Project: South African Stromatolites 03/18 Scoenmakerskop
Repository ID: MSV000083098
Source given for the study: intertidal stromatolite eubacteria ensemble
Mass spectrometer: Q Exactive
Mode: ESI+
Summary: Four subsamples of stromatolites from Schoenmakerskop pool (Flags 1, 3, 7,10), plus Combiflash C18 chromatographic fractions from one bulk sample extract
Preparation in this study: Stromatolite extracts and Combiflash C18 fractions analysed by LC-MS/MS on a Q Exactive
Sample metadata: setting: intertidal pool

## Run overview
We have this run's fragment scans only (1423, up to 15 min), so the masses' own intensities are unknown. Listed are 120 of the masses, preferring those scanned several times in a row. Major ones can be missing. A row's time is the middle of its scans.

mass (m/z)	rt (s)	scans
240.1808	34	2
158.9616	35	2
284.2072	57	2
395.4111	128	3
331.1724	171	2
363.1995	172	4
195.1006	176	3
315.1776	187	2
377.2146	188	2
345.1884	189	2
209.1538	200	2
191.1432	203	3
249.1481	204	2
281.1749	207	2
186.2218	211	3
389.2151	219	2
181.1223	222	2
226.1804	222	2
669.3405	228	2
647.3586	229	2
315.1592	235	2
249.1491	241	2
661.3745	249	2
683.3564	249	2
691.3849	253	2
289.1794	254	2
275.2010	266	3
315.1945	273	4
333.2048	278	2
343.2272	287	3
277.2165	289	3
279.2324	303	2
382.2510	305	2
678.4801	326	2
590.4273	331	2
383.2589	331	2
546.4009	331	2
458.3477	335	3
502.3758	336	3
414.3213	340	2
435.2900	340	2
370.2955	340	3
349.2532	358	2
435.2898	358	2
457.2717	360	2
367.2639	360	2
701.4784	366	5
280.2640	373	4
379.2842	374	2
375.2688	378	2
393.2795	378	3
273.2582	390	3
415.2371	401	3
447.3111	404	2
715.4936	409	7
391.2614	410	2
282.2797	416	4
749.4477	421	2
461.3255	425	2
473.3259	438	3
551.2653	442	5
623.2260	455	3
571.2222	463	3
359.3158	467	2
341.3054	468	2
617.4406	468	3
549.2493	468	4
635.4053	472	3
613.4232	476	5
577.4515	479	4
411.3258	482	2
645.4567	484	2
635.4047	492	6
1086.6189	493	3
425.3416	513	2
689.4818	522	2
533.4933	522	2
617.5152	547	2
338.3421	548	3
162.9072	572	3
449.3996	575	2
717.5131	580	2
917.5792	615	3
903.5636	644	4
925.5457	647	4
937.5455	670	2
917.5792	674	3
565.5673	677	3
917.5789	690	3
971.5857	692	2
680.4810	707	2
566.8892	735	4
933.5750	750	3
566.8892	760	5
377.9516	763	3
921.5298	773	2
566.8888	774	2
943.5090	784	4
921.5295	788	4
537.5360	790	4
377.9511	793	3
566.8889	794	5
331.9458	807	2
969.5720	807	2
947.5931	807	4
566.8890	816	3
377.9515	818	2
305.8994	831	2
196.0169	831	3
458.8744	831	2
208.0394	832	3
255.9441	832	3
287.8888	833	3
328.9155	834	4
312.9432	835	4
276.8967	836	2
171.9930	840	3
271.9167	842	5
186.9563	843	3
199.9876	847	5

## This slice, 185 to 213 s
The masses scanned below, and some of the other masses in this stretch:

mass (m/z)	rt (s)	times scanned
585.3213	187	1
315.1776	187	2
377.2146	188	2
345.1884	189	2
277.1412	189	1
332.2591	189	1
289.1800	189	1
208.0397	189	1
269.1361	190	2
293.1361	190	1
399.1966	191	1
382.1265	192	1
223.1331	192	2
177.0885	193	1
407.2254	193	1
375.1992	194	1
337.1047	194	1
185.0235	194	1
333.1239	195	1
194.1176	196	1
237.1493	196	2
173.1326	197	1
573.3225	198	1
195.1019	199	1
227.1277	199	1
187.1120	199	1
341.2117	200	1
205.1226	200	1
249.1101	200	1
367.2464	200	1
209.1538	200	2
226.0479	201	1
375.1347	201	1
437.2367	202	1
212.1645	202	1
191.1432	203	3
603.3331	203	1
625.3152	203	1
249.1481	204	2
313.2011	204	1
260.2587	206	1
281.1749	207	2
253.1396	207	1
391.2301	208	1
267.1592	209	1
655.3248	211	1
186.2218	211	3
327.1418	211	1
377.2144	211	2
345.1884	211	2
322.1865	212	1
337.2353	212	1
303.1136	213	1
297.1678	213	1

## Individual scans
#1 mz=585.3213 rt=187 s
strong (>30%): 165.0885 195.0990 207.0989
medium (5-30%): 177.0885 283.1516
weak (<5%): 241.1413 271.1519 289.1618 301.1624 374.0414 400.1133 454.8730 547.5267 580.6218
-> No formula scored well. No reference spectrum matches.

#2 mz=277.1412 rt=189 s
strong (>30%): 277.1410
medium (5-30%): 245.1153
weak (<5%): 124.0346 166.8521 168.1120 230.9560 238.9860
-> Best ion formula, uncertain: C14H22NaO4+.
Peak assignments: 277.1410 C14H22NaO4+ precursor | 245.1153 C13H18NaO3+ loss of CH4O

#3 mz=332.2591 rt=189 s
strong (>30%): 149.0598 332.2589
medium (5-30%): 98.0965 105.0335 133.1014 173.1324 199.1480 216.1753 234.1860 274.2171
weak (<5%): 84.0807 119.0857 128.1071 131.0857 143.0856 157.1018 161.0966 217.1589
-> Ion C21H34NO2+, likely [M+H]+ of C21H33NO2; structure open.
Peak assignments: 332.2589 C21H34NO2+ precursor | 274.2171 C18H28NO+ loss of C3H6O | 234.1860 C15H24NO+ loss of C6H10O | 217.1589 C15H21O+ loss of C6H13NO | 216.1753 C15H22N+ loss of C6H12O2 | 199.1480 C15H19+ loss of C6H15NO2 | 173.1324 C13H17+ loss of C8H17NO2 | 161.0966 C11H13O+ loss of C10H21NO | 157.1018 C12H13+ loss of C9H21NO2 | 149.0598 C9H9O2+ loss of C12H25N | 143.0856 C11H11+ loss of C10H23NO2 | 133.1014 C10H13+ loss of C11H21NO2 | 131.0857 C10H11+ | 128.1071 C7H14NO+ | 119.0857 C9H11+ | 105.0335 C7H5O+ | 98.0965 C6H12N+ | 84.0807 C5H10N+

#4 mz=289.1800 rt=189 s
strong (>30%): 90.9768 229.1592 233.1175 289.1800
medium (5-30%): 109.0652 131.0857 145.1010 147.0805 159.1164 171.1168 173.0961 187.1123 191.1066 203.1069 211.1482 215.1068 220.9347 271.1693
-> Composition C18H25O3+; not identified further.
Peak assignments: 289.1800 C18H25O3+ precursor | 271.1693 C18H23O2+ loss of H2O | 233.1175 C14H17O3+ loss of C4H8 | 229.1592 C16H21O+ loss of C2H4O2 | 215.1068 C14H15O2+ loss of C4H10O | 211.1482 C16H19+ loss of C2H6O3 | 203.1069 C13H15O2+ loss of C5H10O | 191.1066 C12H15O2+ loss of C6H10O | 187.1123 C13H15O+ loss of C5H10O2 | 173.0961 C12H13O+ loss of C6H12O2 | 171.1168 C13H15+ loss of C5H10O3 | 159.1164 C12H15+ loss of C6H10O3 | 147.0805 C10H11O+ loss of C8H14O2 | 145.1010 C11H13+ loss of C7H12O3 | 131.0857 C10H11+ loss of C8H14O3 | 109.0652 C7H9O+ loss of C11H16O2

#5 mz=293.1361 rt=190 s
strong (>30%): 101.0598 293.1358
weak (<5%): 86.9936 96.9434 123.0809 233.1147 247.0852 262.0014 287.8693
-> Best ion formula, uncertain: C14H22NaO5+.
Peak assignments: 293.1358 C14H22NaO5+ precursor | 233.1147 C12H18NaO3+ loss of C2H4O2 | 123.0809 C8H11O+ loss of C6H11NaO4 | 101.0598 C5H9O2+ loss of C9H13NaO3

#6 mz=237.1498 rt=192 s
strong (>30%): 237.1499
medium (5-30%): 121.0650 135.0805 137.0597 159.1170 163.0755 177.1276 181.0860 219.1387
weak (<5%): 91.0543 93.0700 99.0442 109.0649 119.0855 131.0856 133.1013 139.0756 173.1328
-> Ion C14H21O3+, likely [M+H]+ of C14H20O3; structure open.
Peak assignments: 237.1499 C14H21O3+ precursor | 219.1387 C14H19O2+ loss of H2O | 181.0860 C10H13O3+ loss of C4H8 | 177.1276 C12H17O+ loss of C2H4O2 | 173.1328 C13H17+ loss of CH2O2 + H2O | 163.0755 C10H11O2+ loss of C4H10O | 159.1170 C12H15+ loss of C2H6O3 | 139.0756 C8H11O2+ loss of C6H10O | 137.0597 C8H9O2+ loss of C6H12O | 135.0805 C9H11O+ loss of C5H10O2 | 133.1013 C10H13+ loss of C4H8O3 | 131.0856 C10H11+ loss of C4H10O3 | 121.0650 C8H9O+ loss of C6H12O2 | 119.0855 C9H11+ loss of C5H10O3 | 109.0649 C7H9O+ loss of C7H12O2 | 99.0442 C5H7O2+ loss of C9H14O | 93.0700 C7H9+ loss of C7H12O3 | 91.0543 C7H7+ loss of C7H14O3

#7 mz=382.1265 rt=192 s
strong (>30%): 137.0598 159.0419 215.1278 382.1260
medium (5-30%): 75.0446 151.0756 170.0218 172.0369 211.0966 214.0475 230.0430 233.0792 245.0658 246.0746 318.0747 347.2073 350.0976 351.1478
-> Best ion formula, uncertain: C19H21NNaO6+.
Peak assignments: 382.1260 C19H21NNaO6+ precursor | 246.0746 C11H13NNaO4+ loss of C8H8O2 | 233.0792 C11H14NaO4+ loss of C8H7NO2 | 230.0430 C10H9NNaO4+ loss of C9H12O2 | 214.0475 C10H9NNaO3+ loss of C9H12O3 | 211.0966 C11H15O4+ loss of C8H6NNaO2 | 172.0369 C8H7NNaO2+ | 170.0218 C8H5NNaO2+ | 159.0419 C8H8NaO2+ | 151.0756 C9H11O2+ | 137.0598 C8H9O2+ | 75.0446 C3H7O2+

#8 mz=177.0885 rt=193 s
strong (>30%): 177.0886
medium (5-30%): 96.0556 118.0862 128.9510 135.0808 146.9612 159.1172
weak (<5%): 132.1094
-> Composition C7H9N6+; not identified further. A better scan would help confirm this.

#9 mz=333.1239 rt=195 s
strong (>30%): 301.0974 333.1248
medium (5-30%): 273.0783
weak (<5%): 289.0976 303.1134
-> Ion C20H17N2O3+, likely [M+H]+ of C20H16N2O3; structure open.
Peak assignments: 333.1248 C20H17N2O3+ precursor | 301.0974 C19H13N2O2+ loss of CH4O | 289.0976 C18H13N2O2+ loss of C2H4O | 273.0783 C18H11NO2+•

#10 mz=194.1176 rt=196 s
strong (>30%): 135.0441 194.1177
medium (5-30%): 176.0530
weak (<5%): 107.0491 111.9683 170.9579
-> [M]+ of C11H16NO2; best candidate, uncertain: (4-carboxyphenyl)methyl-trimethylazanium, C[N+](C)(C)Cc1ccc(C(=O)O)cc1.
Possible structures for C11H16NO2 [M]+ (probability): (4-carboxyphenyl)methyl-trimethylazanium, C[N+](C)(C)Cc1ccc(C(=O)O)cc1 0.54 | (3-carboxyphenyl)methyl-trimethylazanium, C[N+](C)(C)Cc1cccc(C(=O)O)c1 0.06 | none of these 0.40
Peak assignments: 194.1177 C11H16NO2+ precursor | 135.0441 C8H7O2+ loss of C3H9N | 107.0491 C7H7O+ loss of C4H9NO

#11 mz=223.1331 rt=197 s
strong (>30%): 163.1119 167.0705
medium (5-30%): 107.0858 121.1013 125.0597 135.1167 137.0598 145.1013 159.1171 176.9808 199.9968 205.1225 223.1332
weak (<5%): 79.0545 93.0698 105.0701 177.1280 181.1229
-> Composition C13H19O3+; not identified further.
Peak assignments: 223.1332 C13H19O3+ precursor | 205.1225 C13H17O2+ loss of H2O | 181.1229 C11H17O2+ loss of C2H2O | 177.1280 C12H17O+ loss of CH2O2 | 167.0705 C9H11O3+ loss of C4H8 | 163.1119 C11H15O+ loss of C2H4O2 | 159.1171 C12H15+ loss of CH2O2 + H2O | 145.1013 C11H13+ loss of C2H6O3 | 137.0598 C8H9O2+ loss of C5H10O | 135.1167 C10H15+ loss of C3H4O3 | 125.0597 C7H9O2+ loss of C6H10O | 121.1013 C9H13+ loss of C4H6O3 | 107.0858 C8H11+ loss of C5H8O3

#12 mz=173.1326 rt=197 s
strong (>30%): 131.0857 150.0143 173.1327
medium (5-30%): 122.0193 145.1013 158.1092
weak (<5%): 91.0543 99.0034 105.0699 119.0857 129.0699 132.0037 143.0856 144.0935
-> Composition C13H17+; not identified further.
Peak assignments: 173.1327 C13H17+ precursor | 158.1092 C12H14+• | 145.1013 C11H13+ loss of C2H4 | 143.0856 C11H11+ loss of C2H6 | 131.0857 C10H11+ loss of C3H6 | 119.0857 C9H11+ loss of C4H6 | 105.0699 C8H9+ loss of C5H8

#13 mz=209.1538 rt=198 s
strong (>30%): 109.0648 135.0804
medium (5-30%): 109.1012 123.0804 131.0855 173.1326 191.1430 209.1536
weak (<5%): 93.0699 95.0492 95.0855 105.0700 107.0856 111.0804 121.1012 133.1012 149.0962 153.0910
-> Ion C13H21O2+, likely [M+H]+ of C13H20O2; structure open.
Peak assignments: 209.1536 C13H21O2+ precursor | 191.1430 C13H19O+ loss of H2O | 173.1326 C13H17+ loss of 2 H2O | 135.0804 C9H11O+ loss of C4H10O | 131.0855 C10H11+ | 123.0804 C8H11O+ loss of C5H10O | 109.1012 C8H13+ loss of C5H8O2 | 109.0648 C7H9O+ loss of C6H12O | 107.0856 C8H11+ loss of C5H10O2

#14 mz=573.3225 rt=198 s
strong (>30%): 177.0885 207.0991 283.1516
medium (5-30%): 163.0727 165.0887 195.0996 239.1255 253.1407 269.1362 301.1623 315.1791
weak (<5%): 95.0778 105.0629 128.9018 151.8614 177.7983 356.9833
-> Tentative formulas, best first: C31H50NaO6S+ 0.18. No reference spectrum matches.

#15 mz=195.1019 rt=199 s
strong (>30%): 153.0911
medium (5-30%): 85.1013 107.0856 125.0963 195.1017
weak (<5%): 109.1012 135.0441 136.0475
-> Composition C11H15O3+; not identified further.
Peak assignments: 195.1017 C11H15O3+ precursor | 153.0911 C9H13O2+ loss of C2H2O | 125.0963 C8H13O+ loss of C3H2O2 | 107.0856 C8H11+ loss of C3H4O3

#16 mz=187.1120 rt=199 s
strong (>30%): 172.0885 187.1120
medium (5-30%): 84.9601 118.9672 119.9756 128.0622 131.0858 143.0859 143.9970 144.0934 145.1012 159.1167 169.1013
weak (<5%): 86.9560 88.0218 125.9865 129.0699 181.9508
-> Ion C13H15O+, likely [M+H]+ of C13H14O; structure open.
Possible structures for C13H14O [M+H]+ (probability): 2,5,6,7-tetramethylinden-1-one, CC1=Cc2cc(C)c(C)c(C)c2C1=O 0.13 | 4,6,7-trimethyl-2-methylidenechromene, C=C1C=C(C)c2cc(C)c(C)cc2O1 0.04 | 2,5,8-Trimethyl-1-Naphthol, Cc1ccc2c(C)ccc(C)c2c1O 0.04 | none of these 0.79
Peak assignments: 187.1120 C13H15O+ precursor | 172.0885 C12H12O+• | 169.1013 C13H13+ loss of H2O | 159.1167 C12H15+ loss of CO | 145.1012 C11H13+ loss of C2H2O | 143.0859 C11H11+ loss of C2H4O | 131.0858 C10H11+ loss of C3H4O | 129.0699 C10H9+ loss of C3H6O

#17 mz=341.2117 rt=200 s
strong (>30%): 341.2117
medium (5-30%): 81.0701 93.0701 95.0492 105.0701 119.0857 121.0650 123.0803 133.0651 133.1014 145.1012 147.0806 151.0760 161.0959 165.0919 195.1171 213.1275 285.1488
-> Composition C22H29O3+; not identified further.
Peak assignments: 341.2117 C22H29O3+ precursor | 285.1488 C18H21O3+ loss of C4H8 | 213.1275 C15H17O+ loss of C7H12O2 | 195.1171 C15H15+ loss of C7H14O3 | 165.0919 C10H13O2+ loss of C12H16O | 161.0959 C11H13O+ loss of C11H16O2 | 151.0760 C9H11O2+ loss of C13H18O | 147.0806 C10H11O+ loss of C12H18O2 | 145.1012 C11H13+ loss of C11H16O3 | 133.1014 C10H13+ | 133.0651 C9H9O+ | 123.0803 C8H11O+ | 121.0650 C8H9O+ | 119.0857 C9H11+ | 105.0701 C8H9+ | 95.0492 C6H7O+ | 93.0701 C7H9+ | 81.0701 C6H9+

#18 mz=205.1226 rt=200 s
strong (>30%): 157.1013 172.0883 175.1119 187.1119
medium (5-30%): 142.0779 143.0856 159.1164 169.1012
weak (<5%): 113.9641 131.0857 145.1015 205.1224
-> Composition C13H17O2+; not identified further.
Peak assignments: 205.1224 C13H17O2+ precursor | 187.1119 C13H15O+ loss of H2O | 175.1119 C12H15O+ loss of CH2O | 172.0883 C12H12O+• | 169.1012 C13H13+ loss of 2 H2O | 159.1164 C12H15+ loss of CH2O2 | 157.1013 C12H13+ loss of CH4O2 | 145.1015 C11H13+ loss of C2H4O2 | 143.0856 C11H11+ loss of C2H6O2 | 142.0779 C11H10+•

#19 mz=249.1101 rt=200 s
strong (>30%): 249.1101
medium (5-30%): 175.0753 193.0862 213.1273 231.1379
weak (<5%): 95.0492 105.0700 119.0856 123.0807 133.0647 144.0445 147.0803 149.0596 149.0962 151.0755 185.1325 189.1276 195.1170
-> Ion C12H18NaO4+, likely [M+Na]+ of C12H18O4; structure open.
Peak assignments: 249.1101 C12H18NaO4+ precursor | 193.0862 C11H13O3+ | 175.0753 C11H11O2+ | 151.0755 C9H11O2+ loss of C3H7NaO2 | 149.0962 C10H13O+ loss of C2H5NaO3 | 149.0596 C9H9O2+ | 147.0803 C10H11O+ | 133.0647 C9H9O+ | 123.0807 C8H11O+ loss of C4H7NaO3 | 119.0856 C9H11+ loss of C3H7NaO4 | 105.0700 C8H9+ loss of C4H9NaO4 | 95.0492 C6H7O+ loss of C6H11NaO3

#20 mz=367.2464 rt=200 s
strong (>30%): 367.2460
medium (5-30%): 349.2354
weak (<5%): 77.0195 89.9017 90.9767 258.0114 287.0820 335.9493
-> [M+Na]+ of C19H36O5; a weak lead is bempedoic acid, CC(C)(CCCCCC(O)CCCCCC(C)(C)C(=O)O)C(=O)O or something close to it. Likely class: Fatty Acyls.
Peak assignments: 367.2460 C19H36NaO5+ precursor | 349.2354 C19H34NaO4+ loss of H2O

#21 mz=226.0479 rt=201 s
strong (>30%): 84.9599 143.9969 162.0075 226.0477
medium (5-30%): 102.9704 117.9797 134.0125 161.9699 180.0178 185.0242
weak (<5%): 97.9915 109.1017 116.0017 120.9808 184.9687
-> Likely calcium adduct ion: CaC4H14N2O6+.

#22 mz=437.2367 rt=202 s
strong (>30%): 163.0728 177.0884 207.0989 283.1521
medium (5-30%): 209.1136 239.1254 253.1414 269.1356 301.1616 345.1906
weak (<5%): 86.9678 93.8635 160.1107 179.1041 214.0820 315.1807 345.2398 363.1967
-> [M+Na]+ of C18H38O10; best candidate, uncertain: Nonaethylene glycol, OCCOCCOCCOCCOCCOCCOCCOCCOCCO. Another ion of the same compound would help confirm this.
Peak assignments: 345.1906 C17H29O7+ | 315.1807 C16H27O6+ | 301.1616 C13H26NaO6+ loss of C5H12O4

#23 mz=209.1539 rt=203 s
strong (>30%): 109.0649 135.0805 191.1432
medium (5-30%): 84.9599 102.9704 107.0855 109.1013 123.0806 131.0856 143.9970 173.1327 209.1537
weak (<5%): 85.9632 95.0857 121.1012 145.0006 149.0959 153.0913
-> Composition C13H21O2+; not identified further.
Peak assignments: 209.1537 C13H21O2+ precursor | 191.1432 C13H19O+ loss of H2O | 173.1327 C13H17+ loss of 2 H2O | 153.0913 C9H13O2+ loss of C4H8 | 149.0959 C10H13O+ loss of C3H8O | 135.0805 C9H11O+ loss of C4H10O | 131.0856 C10H11+ | 123.0806 C8H11O+ loss of C5H10O | 109.1013 C8H13+ loss of C5H8O2 | 109.0649 C7H9O+ loss of C6H12O | 107.0855 C8H11+ loss of C5H10O2 | 95.0857 C7H11+ loss of C6H10O2

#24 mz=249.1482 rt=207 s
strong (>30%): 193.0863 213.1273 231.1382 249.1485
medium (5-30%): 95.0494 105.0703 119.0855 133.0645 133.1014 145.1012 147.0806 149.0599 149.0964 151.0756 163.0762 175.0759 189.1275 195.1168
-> Composition C15H21O3+; not identified further.
Peak assignments: 249.1485 C15H21O3+ precursor | 231.1382 C15H19O2+ loss of H2O | 213.1273 C15H17O+ loss of 2 H2O | 195.1168 C15H15+ loss of 3 H2O | 193.0863 C11H13O3+ loss of C4H8 | 189.1275 C13H17O+ loss of C2H4O2 | 175.0759 C11H11O2+ loss of C4H10O | 163.0762 C10H11O2+ loss of C5H10O | 151.0756 C9H11O2+ loss of C6H10O | 149.0964 C10H13O+ loss of C5H8O2 | 149.0599 C9H9O2+ loss of C6H12O | 147.0806 C10H11O+ loss of C5H10O2 | 145.1012 C11H13+ loss of C4H8O3 | 133.1014 C10H13+ loss of C5H8O3 | 133.0645 C9H9O+ loss of C6H12O2 | 119.0855 C9H11+ loss of C6H10O3 | 105.0703 C8H9+ loss of C7H12O3 | 95.0494 C6H7O+ loss of C9H14O2

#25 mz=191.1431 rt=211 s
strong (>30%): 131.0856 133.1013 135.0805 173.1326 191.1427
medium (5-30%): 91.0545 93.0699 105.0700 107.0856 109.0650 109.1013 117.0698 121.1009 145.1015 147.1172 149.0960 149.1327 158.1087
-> This mass peaks at the same time as that of scan 13, and together they fit one molecule, C13H20O2, as [M+H]+ there and [M+H-H2O]+ here. So this ion is probably C13H19O+.
Peak assignments: 191.1427 C13H19O+ precursor | 173.1326 C13H17+ loss of H2O | 149.1327 C11H17+ loss of C2H2O | 149.0960 C10H13O+ loss of C3H6 | 147.1172 C11H15+ loss of C2H4O | 145.1015 C11H13+ loss of C2H6O | 135.0805 C9H11O+ loss of C4H8 | 133.1013 C10H13+ loss of C3H6O | 131.0856 C10H11+ loss of C3H8O | 121.1009 C9H13+ loss of C4H6O | 117.0698 C9H9+ loss of C4H10O | 109.1013 C8H13+ loss of C5H6O | 109.0650 C7H9O+ loss of C6H10 | 107.0856 C8H11+ loss of C5H8O | 105.0700 C8H9+ loss of C5H10O | 93.0699 C7H9+ loss of C6H10O | 91.0545 C7H7+ loss of C6H12O

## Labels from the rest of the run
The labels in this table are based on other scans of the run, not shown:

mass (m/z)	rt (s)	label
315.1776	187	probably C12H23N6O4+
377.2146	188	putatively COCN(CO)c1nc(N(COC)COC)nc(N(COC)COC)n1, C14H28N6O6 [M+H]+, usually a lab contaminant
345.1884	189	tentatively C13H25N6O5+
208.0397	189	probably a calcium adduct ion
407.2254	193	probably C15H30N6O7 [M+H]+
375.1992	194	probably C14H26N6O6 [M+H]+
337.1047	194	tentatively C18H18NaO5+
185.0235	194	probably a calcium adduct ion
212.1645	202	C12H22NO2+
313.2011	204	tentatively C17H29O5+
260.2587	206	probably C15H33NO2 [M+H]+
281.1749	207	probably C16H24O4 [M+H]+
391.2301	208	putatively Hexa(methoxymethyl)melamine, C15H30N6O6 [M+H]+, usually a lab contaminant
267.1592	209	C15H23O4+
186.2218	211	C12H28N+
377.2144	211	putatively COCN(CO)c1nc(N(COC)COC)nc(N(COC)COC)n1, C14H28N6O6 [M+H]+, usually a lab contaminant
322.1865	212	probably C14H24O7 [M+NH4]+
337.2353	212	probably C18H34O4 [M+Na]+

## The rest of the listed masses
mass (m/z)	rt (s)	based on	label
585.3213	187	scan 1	unlabelled
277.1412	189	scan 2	tentatively C14H22NaO4+
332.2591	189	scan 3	probably C21H33NO2 [M+H]+
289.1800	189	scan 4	C18H25O3+
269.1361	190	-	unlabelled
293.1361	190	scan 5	tentatively C14H22NaO5+
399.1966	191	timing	probably [M+Na]+ of the molecule that gives 377.2146 (putatively COCN(CO)c1nc(N(COC)COC)nc(N(COC)COC)n1), usually a lab contaminant
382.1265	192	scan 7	tentatively C19H21NNaO6+
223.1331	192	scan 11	C13H19O3+
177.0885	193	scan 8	probably C7H9N6+
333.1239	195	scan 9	probably C20H16N2O3 [M+H]+
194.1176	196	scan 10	tentatively (4-carboxyphenyl)methyl-trimethylazanium, C11H16NO2 [M]+, usually a lab contaminant
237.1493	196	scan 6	probably C14H20O3 [M+H]+
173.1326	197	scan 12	C13H17+
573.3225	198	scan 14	unlabelled
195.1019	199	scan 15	C11H15O3+
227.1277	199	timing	probably [M+H]+ of the molecule that gives 249.1101 (C12H18O4)
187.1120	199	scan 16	probably C13H14O [M+H]+
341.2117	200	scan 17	C22H29O3+
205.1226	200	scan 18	C13H17O2+
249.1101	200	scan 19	probably C12H18O4 [M+Na]+
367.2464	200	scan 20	tentatively bempedoic acid or an isomer, C19H36O5 [M+Na]+
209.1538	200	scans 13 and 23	probably C13H20O2 [M+H]+
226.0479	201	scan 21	probably a calcium adduct ion
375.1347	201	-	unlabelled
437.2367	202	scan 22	tentatively Nonaethylene glycol, C18H38O10 [M+Na]+, usually a lab contaminant
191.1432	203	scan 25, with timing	probably [M+H-H2O]+ of the molecule that gives 209.1538 (C13H20O2)
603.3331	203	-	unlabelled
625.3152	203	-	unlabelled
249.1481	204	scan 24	C15H21O3+
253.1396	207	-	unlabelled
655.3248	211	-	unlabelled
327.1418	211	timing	probably [M+Na]+ of the molecule that gives 322.1865 (C14H24O7)
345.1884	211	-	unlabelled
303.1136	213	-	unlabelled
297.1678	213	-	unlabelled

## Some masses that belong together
- At 188 s, 2 masses probably come from one molecule, putatively COCN(CO)c1nc(N(COC)COC)nc(N(COC)COC)n1 (C14H28N6O6), usually a lab contaminant: 377.2146 [M+H]+ and 399.1966 [M+Na]+.
- At 200 s, 2 masses probably come from one molecule, C12H18O4: 249.1101 [M+Na]+ and 227.1277 [M+H]+.
- At 200 s, 2 masses probably come from one molecule, C13H20O2: 209.1538 [M+H]+ and 191.1432 [M+H-H2O]+.
- At 212 s, 2 masses probably come from one molecule, C14H24O7: 322.1865 [M+NH4]+ and 327.1418 [M+Na]+.